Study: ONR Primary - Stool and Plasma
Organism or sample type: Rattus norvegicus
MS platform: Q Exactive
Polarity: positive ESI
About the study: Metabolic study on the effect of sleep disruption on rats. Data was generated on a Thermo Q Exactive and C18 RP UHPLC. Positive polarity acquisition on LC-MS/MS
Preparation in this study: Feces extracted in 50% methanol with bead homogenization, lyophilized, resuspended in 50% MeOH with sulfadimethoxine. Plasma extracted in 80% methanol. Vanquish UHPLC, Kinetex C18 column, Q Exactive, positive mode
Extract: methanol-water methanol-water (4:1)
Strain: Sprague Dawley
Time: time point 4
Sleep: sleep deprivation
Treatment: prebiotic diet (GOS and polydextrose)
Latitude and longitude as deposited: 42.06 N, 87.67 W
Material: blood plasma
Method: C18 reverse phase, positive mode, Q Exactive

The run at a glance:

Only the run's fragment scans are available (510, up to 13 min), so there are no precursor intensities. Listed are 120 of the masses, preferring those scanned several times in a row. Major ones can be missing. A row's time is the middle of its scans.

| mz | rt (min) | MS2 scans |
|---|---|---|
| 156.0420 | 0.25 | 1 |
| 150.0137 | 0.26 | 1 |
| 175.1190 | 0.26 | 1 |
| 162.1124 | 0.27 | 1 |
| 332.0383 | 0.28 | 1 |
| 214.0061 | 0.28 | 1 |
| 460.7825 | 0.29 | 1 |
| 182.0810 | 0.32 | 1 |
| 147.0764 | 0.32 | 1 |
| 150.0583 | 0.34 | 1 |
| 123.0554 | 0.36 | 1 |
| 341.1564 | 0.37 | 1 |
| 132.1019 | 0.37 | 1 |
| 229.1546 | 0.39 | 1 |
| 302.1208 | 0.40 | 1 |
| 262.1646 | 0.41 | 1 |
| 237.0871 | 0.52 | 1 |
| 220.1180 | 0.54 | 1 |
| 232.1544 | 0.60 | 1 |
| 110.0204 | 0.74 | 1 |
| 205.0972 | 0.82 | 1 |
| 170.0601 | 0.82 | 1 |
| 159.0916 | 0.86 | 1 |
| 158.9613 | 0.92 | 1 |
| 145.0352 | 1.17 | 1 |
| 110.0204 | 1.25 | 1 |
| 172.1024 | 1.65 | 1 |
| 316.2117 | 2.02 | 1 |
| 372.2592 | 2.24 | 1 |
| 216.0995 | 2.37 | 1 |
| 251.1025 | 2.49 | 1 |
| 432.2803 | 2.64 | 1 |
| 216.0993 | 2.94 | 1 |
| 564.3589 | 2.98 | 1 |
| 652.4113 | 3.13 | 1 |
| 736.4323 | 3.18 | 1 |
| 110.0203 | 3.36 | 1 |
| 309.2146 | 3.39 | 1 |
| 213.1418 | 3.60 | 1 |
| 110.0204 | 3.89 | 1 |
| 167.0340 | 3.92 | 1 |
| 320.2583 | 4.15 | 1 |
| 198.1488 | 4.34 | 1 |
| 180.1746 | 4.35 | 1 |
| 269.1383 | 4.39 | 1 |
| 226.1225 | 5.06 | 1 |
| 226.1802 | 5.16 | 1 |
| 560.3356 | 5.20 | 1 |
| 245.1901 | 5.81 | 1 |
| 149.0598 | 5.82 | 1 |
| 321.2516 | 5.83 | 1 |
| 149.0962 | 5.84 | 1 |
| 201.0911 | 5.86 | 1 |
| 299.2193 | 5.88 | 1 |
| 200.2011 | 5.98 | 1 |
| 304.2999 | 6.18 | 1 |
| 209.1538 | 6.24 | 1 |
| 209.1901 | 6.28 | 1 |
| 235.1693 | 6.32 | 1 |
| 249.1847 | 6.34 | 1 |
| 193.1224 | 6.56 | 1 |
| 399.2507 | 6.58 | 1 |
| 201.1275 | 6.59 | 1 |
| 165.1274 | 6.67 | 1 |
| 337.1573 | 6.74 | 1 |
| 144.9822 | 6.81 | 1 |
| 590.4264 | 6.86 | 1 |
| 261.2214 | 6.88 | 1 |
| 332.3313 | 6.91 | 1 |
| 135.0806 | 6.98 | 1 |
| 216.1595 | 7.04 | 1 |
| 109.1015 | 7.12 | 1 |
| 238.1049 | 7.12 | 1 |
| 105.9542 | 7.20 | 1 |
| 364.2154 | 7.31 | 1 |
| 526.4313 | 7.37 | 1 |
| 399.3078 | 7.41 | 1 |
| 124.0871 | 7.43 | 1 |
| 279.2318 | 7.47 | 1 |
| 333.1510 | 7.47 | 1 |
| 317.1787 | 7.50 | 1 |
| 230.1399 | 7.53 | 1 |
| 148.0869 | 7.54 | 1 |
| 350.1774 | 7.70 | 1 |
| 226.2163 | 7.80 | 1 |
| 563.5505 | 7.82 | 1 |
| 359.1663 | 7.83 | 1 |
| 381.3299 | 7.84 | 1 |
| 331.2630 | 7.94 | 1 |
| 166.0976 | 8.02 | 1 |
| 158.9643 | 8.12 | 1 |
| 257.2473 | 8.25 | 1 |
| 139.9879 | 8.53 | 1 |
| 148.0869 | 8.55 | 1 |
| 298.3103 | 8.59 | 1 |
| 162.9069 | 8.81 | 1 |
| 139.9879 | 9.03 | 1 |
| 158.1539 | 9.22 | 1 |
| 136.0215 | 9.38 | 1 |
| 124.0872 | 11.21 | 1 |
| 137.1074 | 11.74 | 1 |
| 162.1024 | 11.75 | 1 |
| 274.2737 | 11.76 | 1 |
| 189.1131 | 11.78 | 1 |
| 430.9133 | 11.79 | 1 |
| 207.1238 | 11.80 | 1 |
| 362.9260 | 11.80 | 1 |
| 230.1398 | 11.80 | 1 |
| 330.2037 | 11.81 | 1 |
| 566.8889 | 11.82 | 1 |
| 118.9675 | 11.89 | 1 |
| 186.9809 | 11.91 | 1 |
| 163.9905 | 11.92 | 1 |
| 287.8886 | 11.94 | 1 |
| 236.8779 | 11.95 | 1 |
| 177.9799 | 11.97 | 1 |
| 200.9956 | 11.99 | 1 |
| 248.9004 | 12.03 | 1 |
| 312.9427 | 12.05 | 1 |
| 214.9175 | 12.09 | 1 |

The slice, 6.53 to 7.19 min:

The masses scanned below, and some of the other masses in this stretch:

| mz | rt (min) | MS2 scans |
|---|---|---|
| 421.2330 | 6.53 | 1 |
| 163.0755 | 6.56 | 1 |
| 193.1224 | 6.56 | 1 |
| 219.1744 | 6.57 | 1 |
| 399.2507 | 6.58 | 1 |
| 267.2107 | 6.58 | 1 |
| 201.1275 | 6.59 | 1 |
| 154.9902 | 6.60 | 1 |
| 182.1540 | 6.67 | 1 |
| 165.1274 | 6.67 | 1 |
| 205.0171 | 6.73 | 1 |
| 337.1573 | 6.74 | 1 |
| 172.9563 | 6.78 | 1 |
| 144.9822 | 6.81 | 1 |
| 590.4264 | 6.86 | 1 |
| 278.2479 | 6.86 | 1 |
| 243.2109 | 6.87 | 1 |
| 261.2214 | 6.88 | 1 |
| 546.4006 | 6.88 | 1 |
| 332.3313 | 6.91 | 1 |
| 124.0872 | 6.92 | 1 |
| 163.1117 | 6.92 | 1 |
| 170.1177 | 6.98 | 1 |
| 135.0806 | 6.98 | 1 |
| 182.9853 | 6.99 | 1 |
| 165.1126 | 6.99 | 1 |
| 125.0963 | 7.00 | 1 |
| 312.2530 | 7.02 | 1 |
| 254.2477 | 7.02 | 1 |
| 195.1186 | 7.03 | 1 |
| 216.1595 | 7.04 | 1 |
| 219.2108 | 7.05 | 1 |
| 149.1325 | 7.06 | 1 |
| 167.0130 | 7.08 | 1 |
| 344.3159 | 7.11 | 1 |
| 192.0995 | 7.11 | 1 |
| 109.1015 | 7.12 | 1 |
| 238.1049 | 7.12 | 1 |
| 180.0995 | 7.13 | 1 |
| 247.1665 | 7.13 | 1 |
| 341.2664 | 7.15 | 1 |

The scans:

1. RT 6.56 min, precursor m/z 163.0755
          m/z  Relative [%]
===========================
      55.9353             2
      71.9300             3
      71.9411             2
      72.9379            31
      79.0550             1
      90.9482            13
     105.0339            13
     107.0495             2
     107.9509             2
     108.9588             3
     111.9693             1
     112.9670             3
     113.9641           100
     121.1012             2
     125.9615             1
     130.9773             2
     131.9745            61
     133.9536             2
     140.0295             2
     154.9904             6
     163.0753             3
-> Composition C10H11O2+; not identified further. Some main peaks are unassigned, so the spectrum may be mixed.

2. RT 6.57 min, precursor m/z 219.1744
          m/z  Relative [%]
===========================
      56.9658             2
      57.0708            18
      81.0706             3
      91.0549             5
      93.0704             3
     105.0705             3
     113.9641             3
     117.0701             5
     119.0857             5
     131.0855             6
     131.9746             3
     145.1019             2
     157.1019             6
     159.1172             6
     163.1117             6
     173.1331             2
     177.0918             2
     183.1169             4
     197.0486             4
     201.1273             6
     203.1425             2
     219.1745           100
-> Likely formula C15H22O ([M+H]+, ion C15H23O+).
Possible structures for C15H22O [M+H]+ (probability):
- 3,5-Di-tert-butylbenzaldehyde, CC(C)(C)c1cc(C=O)cc(C(C)(C)C)c1 (15%)
- none of these (85%)
Peak assignments:
- 219.1745 C15H23O+ precursor
- 203.1425 C14H19O+
- 173.1331 C13H17+
- 163.1117 C11H15O+
- 159.1172 C12H15+
- 157.1019 C12H13+
- 145.1019 C11H13+
- 131.0855 C10H11+
- 119.0857 C9H11+
- 117.0701 C9H9+
- 105.0705 C8H9+
- 93.0704 C7H9+
- 91.0549 C7H7+
- 81.0706 C6H9+
- 57.0708 C4H9+

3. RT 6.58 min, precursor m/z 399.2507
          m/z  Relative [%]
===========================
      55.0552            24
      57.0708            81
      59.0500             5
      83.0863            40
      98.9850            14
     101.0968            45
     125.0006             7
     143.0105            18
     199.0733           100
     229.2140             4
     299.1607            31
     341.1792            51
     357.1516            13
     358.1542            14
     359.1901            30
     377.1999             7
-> Tentatively Tri(butoxyethyl)phosphate, CCCCOCCOP(=O)(OCCOCCCC)OCCOCCCC (C18H39O7P, [M+H]+). Likely class: Organic phosphoric acids and derivatives.
Possible structures for C18H39O7P [M+H]+ (probability):
- Tri(butoxyethyl)phosphate, CCCCOCCOP(=O)(OCCOCCCC)OCCOCCCC (65%)
- tris(2-butan-2-yloxyethyl) phosphate, CCC(C)OCCOP(=O)(OCCOC(C)CC)OCCOC(C)CC (5%)
- tris[2-(2-methylpropoxy)ethyl] phosphate, CC(C)COCCOP(=O)(OCCOCC(C)C)OCCOCC(C)C (5%)
- none of these (25%)
Peak assignments:
- 199.0733 C6H16O5P+
- 143.0105 C2H8O5P+
- 125.0006 C2H6O4P+
- 101.0968 C6H13O+
- 98.9850 H4O4P+
- 83.0863 C6H11+
- 59.0500 C3H7O+
- 57.0708 C4H9+
- 55.0552 C4H7+

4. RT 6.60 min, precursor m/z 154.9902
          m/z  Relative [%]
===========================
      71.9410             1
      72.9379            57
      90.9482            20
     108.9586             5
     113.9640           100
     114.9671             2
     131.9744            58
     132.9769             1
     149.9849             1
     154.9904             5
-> Likely inorganic or metal-containing ion.

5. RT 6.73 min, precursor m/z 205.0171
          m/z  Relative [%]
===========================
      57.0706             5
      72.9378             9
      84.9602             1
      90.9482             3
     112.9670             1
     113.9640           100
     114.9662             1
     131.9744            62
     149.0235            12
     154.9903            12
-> Likely inorganic or metal-containing ion.

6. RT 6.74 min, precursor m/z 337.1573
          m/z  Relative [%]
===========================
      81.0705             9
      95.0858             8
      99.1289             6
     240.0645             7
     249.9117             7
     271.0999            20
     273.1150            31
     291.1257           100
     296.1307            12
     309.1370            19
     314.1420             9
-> Low-mass fragments fit 95.0858 C7H11+, 81.0705 C6H9+.

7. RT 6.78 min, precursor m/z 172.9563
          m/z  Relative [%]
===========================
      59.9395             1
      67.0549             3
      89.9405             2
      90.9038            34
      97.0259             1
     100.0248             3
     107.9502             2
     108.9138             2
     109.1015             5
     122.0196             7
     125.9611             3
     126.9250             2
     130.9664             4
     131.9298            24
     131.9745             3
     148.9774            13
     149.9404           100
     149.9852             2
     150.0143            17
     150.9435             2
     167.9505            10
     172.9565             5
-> Likely inorganic or metal-containing ion.

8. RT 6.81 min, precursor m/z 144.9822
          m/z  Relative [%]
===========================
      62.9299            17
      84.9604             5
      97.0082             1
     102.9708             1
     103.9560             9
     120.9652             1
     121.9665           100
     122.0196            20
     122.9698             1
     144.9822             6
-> Likely inorganic or metal-containing ion.

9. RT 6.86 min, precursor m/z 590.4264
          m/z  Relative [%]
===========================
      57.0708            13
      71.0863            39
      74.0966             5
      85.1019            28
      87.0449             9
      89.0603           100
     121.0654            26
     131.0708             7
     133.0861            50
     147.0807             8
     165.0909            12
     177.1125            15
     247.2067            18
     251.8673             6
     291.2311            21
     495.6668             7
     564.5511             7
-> Tentatively CCCCCCCCCc1ccc(OCCOCCOCCOCCOCCOCCOCCOCCO)cc1 or a related isomer (C31H56O9, [M+NH4]+). Likely class: Phenol ethers.
Possible structures for C31H56O9 [M+NH4]+ (probability):
- CCCCCCCCCc1ccc(OCCOCCOCCOCCOCCOCCOCCOCCO)cc1 (42%)
- CCCCCCC(C)(C)c1ccc(OCCOCCOCCOCCOCCOCCOCCOCCO)cc1 (7%)
- CCC(C)CCC(CC)c1ccc(OCCOCCOCCOCCOCCOCCOCCOCCO)cc1 (3%)
- none of these (48%)
Peak assignments:
- 247.2067 C17H27O+
- 165.0909 C10H13O2+
- 147.0807 C10H11O+
- 131.0708 C6H11O3+
- 121.0654 C8H9O+
- 87.0449 C4H7O2+
- 85.1019 C6H13+
- 71.0863 C5H11+
- 57.0708 C4H9+

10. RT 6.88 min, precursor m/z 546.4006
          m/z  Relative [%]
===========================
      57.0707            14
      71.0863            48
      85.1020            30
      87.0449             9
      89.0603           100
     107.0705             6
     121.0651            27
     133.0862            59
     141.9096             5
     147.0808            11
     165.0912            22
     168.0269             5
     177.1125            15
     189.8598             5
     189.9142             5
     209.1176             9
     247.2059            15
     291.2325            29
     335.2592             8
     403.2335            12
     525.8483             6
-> Tentatively CCCCCCCCCc1ccc(OCCOCCOCCOCCOCCOCCOCCO)cc1 or a related isomer (C29H52O8, [M+NH4]+). Likely class: Phenol ethers.
Possible structures for C29H52O8 [M+NH4]+ (probability):
- CCCCCCCCCc1ccc(OCCOCCOCCOCCOCCOCCOCCO)cc1 (46%)
- CCCCCCC(C)(C)c1ccc(OCCOCCOCCOCCOCCOCCOCCO)cc1 (6%)
- CCC(C)CCC(CC)c1ccc(OCCOCCOCCOCCOCCOCCOCCO)cc1 (5%)
- CC(C)CCCCCCc1ccc(OCCOCCOCCOCCOCCOCCOCCO)cc1 (3%)
- none of these (40%)
Peak assignments:
- 403.2335 C20H35O8+
- 291.2325 C19H31O2+
- 247.2059 C17H27O+
- 209.1176 C12H17O3+
- 165.0912 C10H13O2+
- 147.0808 C10H11O+
- 121.0651 C8H9O+
- 107.0705 C4H11O3+
- 87.0449 C4H7O2+
- 85.1020 C6H13+
- 71.0863 C5H11+
- 57.0707 C4H9+

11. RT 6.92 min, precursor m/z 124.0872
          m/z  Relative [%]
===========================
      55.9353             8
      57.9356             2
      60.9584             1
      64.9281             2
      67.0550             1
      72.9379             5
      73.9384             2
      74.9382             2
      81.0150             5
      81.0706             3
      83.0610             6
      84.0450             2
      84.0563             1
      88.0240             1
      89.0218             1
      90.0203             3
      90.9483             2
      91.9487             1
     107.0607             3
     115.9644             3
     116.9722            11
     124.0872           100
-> Best ion formula, uncertain: C6H10N3+.

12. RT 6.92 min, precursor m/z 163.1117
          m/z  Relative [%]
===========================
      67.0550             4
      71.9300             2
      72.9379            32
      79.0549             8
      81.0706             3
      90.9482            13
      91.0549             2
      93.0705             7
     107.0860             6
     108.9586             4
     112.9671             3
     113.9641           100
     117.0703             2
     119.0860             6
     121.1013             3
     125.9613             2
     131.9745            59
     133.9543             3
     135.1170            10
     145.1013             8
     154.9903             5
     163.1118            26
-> Best ion formula, uncertain: C11H15O+. Some main peaks are unassigned, so the spectrum may be mixed.

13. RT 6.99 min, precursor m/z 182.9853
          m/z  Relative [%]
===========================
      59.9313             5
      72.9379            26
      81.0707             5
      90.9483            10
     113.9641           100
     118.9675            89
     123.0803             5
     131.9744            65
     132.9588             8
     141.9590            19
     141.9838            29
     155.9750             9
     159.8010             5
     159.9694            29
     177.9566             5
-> Likely inorganic or metal-containing ion.

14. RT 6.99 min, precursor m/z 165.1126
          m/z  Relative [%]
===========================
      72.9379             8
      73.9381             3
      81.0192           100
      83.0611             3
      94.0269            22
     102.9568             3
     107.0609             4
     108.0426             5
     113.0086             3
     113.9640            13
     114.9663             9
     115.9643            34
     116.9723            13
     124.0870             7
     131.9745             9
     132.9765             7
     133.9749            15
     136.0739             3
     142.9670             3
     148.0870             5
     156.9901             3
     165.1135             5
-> Likely formula C8H12N4 ([M+H]+, ion C8H13N4+).
Peak assignments:
- 165.1135 C8H13N4+ precursor
- 148.0870 C8H10N3+
- 124.0870 C6H10N3+

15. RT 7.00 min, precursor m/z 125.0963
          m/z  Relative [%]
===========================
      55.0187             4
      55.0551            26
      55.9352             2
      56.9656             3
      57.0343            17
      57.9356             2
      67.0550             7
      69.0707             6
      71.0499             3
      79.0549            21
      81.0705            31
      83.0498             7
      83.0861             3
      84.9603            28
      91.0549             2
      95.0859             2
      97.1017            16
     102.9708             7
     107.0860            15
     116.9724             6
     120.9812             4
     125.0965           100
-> Likely formula C8H12O ([M+H]+, ion C8H13O+).
Peak assignments:
- 125.0965 C8H13O+ precursor
- 107.0860 C8H11+
- 97.1017 C7H13+
- 95.0859 C7H11+
- 91.0549 C7H7+
- 83.0861 C6H11+
- 83.0498 C5H7O+
- 81.0705 C6H9+
- 79.0549 C6H7+
- 71.0499 C4H7O+
- 69.0707 C5H9+
- 67.0550 C5H7+
- 57.0343 C3H5O+
- 55.0551 C4H7+
- 55.0187 C3H3O+

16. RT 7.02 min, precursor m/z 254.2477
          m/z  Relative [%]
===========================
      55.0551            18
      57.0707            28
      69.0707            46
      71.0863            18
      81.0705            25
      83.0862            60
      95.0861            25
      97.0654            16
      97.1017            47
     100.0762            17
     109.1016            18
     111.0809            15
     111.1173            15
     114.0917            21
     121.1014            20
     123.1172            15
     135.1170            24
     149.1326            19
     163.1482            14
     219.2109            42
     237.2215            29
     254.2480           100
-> Likely formula C16H31NO ([M+H]+, ion C16H32NO+). Likely class: Fatty Acyls.
Peak assignments:
- 254.2480 C16H32NO+ precursor
- 237.2215 C16H29O+
- 219.2109 C16H27+
- 135.1170 C10H15+
- 123.1172 C9H15+
- 121.1014 C9H13+
- 114.0917 C6H12NO+
- 111.1173 C8H15+
- 111.0809 C7H11O+
- 109.1016 C8H13+
- 100.0762 C5H10NO+
- 97.1017 C7H13+
- 97.0654 C6H9O+
- 95.0861 C7H11+
- 83.0862 C6H11+
- 81.0705 C6H9+
- 71.0863 C5H11+
- 69.0707 C5H9+
- 57.0707 C4H9+
- 55.0551 C4H7+

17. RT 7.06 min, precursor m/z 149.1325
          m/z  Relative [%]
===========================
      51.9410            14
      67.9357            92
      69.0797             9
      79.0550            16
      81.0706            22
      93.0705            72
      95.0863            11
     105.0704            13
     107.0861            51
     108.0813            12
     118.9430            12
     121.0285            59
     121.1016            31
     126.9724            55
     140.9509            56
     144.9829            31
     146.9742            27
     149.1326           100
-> Best ion formula, uncertain: C11H17+.

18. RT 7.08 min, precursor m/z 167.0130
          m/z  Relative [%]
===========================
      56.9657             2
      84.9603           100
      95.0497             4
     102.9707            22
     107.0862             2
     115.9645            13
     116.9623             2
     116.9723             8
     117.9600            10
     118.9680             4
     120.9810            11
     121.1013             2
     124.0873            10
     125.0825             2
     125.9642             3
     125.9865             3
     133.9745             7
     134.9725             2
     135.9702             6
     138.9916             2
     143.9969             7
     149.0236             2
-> Likely inorganic or metal-containing ion.

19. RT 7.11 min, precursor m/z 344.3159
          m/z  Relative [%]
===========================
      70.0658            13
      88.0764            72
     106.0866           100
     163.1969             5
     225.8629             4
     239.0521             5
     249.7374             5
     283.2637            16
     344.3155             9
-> [M+H]+ of C20H41NO3; probably N,N-bis(2-hydroxyethyl)hexadecanamide, CCCCCCCCCCCCCCCC(=O)N(CCO)CCO or a near isomer. Likely class: Fatty Acyls.
Peak assignments:
- 344.3155 C20H42NO3+ precursor
- 283.2637 C18H35O2+
- 106.0866 C4H12NO2+
- 88.0764 C4H10NO+
- 70.0658 C4H8N+

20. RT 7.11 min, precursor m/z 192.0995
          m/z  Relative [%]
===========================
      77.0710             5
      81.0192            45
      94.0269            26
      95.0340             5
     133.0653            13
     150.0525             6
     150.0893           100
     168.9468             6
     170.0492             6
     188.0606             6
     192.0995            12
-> Likely formula C9H15NO2 ([M+Na]+, ion C9H15NNaO2+).
Peak assignments:
- 192.0995 C9H15NNaO2+ precursor
- 150.0893 C7H13NNaO+
- 150.0525 C6H9NNaO2+
- 133.0653 C9H9O+
- 94.0269 C3H5NNaO+

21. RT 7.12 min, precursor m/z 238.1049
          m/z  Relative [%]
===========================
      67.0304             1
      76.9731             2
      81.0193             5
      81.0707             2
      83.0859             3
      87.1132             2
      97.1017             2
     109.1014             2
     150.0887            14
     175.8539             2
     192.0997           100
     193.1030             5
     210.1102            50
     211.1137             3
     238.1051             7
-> Best ion formula, uncertain: C10H17NNaO4+.
Peak assignments:
- 238.1051 C10H17NNaO4+ precursor
- 210.1102 C9H17NNaO3+
- 192.0997 C9H15NNaO2+
- 150.0887 C7H13NNaO+

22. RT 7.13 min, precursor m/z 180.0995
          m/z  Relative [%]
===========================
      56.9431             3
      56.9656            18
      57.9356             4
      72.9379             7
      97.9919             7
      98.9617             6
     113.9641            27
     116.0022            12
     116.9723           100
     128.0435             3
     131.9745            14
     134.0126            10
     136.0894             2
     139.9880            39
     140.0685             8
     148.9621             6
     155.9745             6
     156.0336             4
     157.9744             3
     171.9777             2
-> Composition C8H15NNaO2+; not identified further. Another ion of the same compound would help confirm this. Some main peaks are unassigned, so the spectrum may be mixed.

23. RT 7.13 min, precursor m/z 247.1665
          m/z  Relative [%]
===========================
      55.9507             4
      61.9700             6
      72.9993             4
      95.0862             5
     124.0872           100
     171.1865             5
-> Composition C12H19N6+; not identified further. A better scan would help confirm this.
Peak assignments:
- 124.0872 C6H10N3+
- 95.0862 C7H11+

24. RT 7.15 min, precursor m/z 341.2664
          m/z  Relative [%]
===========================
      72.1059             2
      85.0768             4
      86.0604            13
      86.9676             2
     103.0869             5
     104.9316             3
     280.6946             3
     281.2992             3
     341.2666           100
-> Composition C18H38NaO4+; not identified further. Another ion of the same compound would help confirm this.

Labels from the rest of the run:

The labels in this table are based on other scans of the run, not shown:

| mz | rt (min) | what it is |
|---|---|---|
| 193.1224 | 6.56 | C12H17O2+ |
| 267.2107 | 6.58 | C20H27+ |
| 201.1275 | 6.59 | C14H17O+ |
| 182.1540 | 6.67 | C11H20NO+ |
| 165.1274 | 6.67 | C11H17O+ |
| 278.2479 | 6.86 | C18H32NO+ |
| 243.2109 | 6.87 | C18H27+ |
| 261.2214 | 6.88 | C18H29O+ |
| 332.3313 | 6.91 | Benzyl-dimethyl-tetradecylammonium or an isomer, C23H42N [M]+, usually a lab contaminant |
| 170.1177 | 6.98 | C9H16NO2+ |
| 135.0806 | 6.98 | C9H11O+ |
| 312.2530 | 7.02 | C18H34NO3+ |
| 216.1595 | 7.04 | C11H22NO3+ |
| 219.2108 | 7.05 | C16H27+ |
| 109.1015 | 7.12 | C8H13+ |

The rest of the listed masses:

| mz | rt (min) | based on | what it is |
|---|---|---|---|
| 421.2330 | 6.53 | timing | probably [M+Na]+ of the molecule that gives 399.2507 (tentatively Tri(butoxyethyl)phosphate), usually a lab contaminant |
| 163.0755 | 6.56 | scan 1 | probably C10H11O2+ (the spectrum may be mixed) |
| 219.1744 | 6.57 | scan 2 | probably C15H22O [M+H]+ |
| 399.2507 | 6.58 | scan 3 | tentatively Tri(butoxyethyl)phosphate, C18H39O7P [M+H]+, usually a lab contaminant |
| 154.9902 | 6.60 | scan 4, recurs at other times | probably an inorganic or metal-containing ion (perhaps background, or a peak's tail) |
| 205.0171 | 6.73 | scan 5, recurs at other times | probably an inorganic or metal-containing ion (perhaps background, or a peak's tail) |
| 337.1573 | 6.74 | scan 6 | unknown |
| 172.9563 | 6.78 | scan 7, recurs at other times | probably an inorganic or metal-containing ion (perhaps background, or a peak's tail) |
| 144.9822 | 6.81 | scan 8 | probably an inorganic or metal-containing ion |
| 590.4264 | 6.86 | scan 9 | tentatively CCCCCCCCCc1ccc(OCCOCCOCCOCCOCCOCCOCCOCCO)cc1 or an isomer, C31H56O9 [M+NH4]+, usually a lab contaminant |
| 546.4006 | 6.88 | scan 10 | tentatively CCCCCCCCCc1ccc(OCCOCCOCCOCCOCCOCCOCCO)cc1 or an isomer, C29H52O8 [M+NH4]+, usually a lab contaminant |
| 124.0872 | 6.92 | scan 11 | tentatively C6H10N3+ |
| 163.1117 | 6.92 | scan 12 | tentatively C11H15O+ (the spectrum may be mixed) |
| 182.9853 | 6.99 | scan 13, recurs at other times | probably an inorganic or metal-containing ion (perhaps background, or a peak's tail) |
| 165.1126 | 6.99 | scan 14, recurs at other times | probably C8H12N4 [M+H]+ (perhaps background, or a peak's tail) |
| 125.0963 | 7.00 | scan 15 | probably C8H12O [M+H]+ |
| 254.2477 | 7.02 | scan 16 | probably C16H31NO [M+H]+ |
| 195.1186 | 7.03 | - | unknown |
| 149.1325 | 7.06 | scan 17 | tentatively C11H17+ |
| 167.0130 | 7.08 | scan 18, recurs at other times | probably an inorganic or metal-containing ion (perhaps background, or a peak's tail) |
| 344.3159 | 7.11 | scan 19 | likely N,N-bis(2-hydroxyethyl)hexadecanamide or an isomer, C20H41NO3 [M+H]+, usually a lab contaminant |
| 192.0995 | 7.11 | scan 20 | probably C9H15NO2 [M+Na]+ |
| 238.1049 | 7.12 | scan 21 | tentatively C10H17NNaO4+ |
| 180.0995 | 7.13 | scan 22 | probably C8H15NNaO2+ (the spectrum may be mixed) |
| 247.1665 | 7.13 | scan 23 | probably C12H19N6+ |
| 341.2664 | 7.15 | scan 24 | probably C18H38NaO4+ |

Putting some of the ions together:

- At 6.58 min, 2 masses probably come from one molecule, tentatively Tri(butoxyethyl)phosphate (C18H39O7P), usually a lab contaminant: 399.2507 [M+H]+ and 421.2330 [M+Na]+.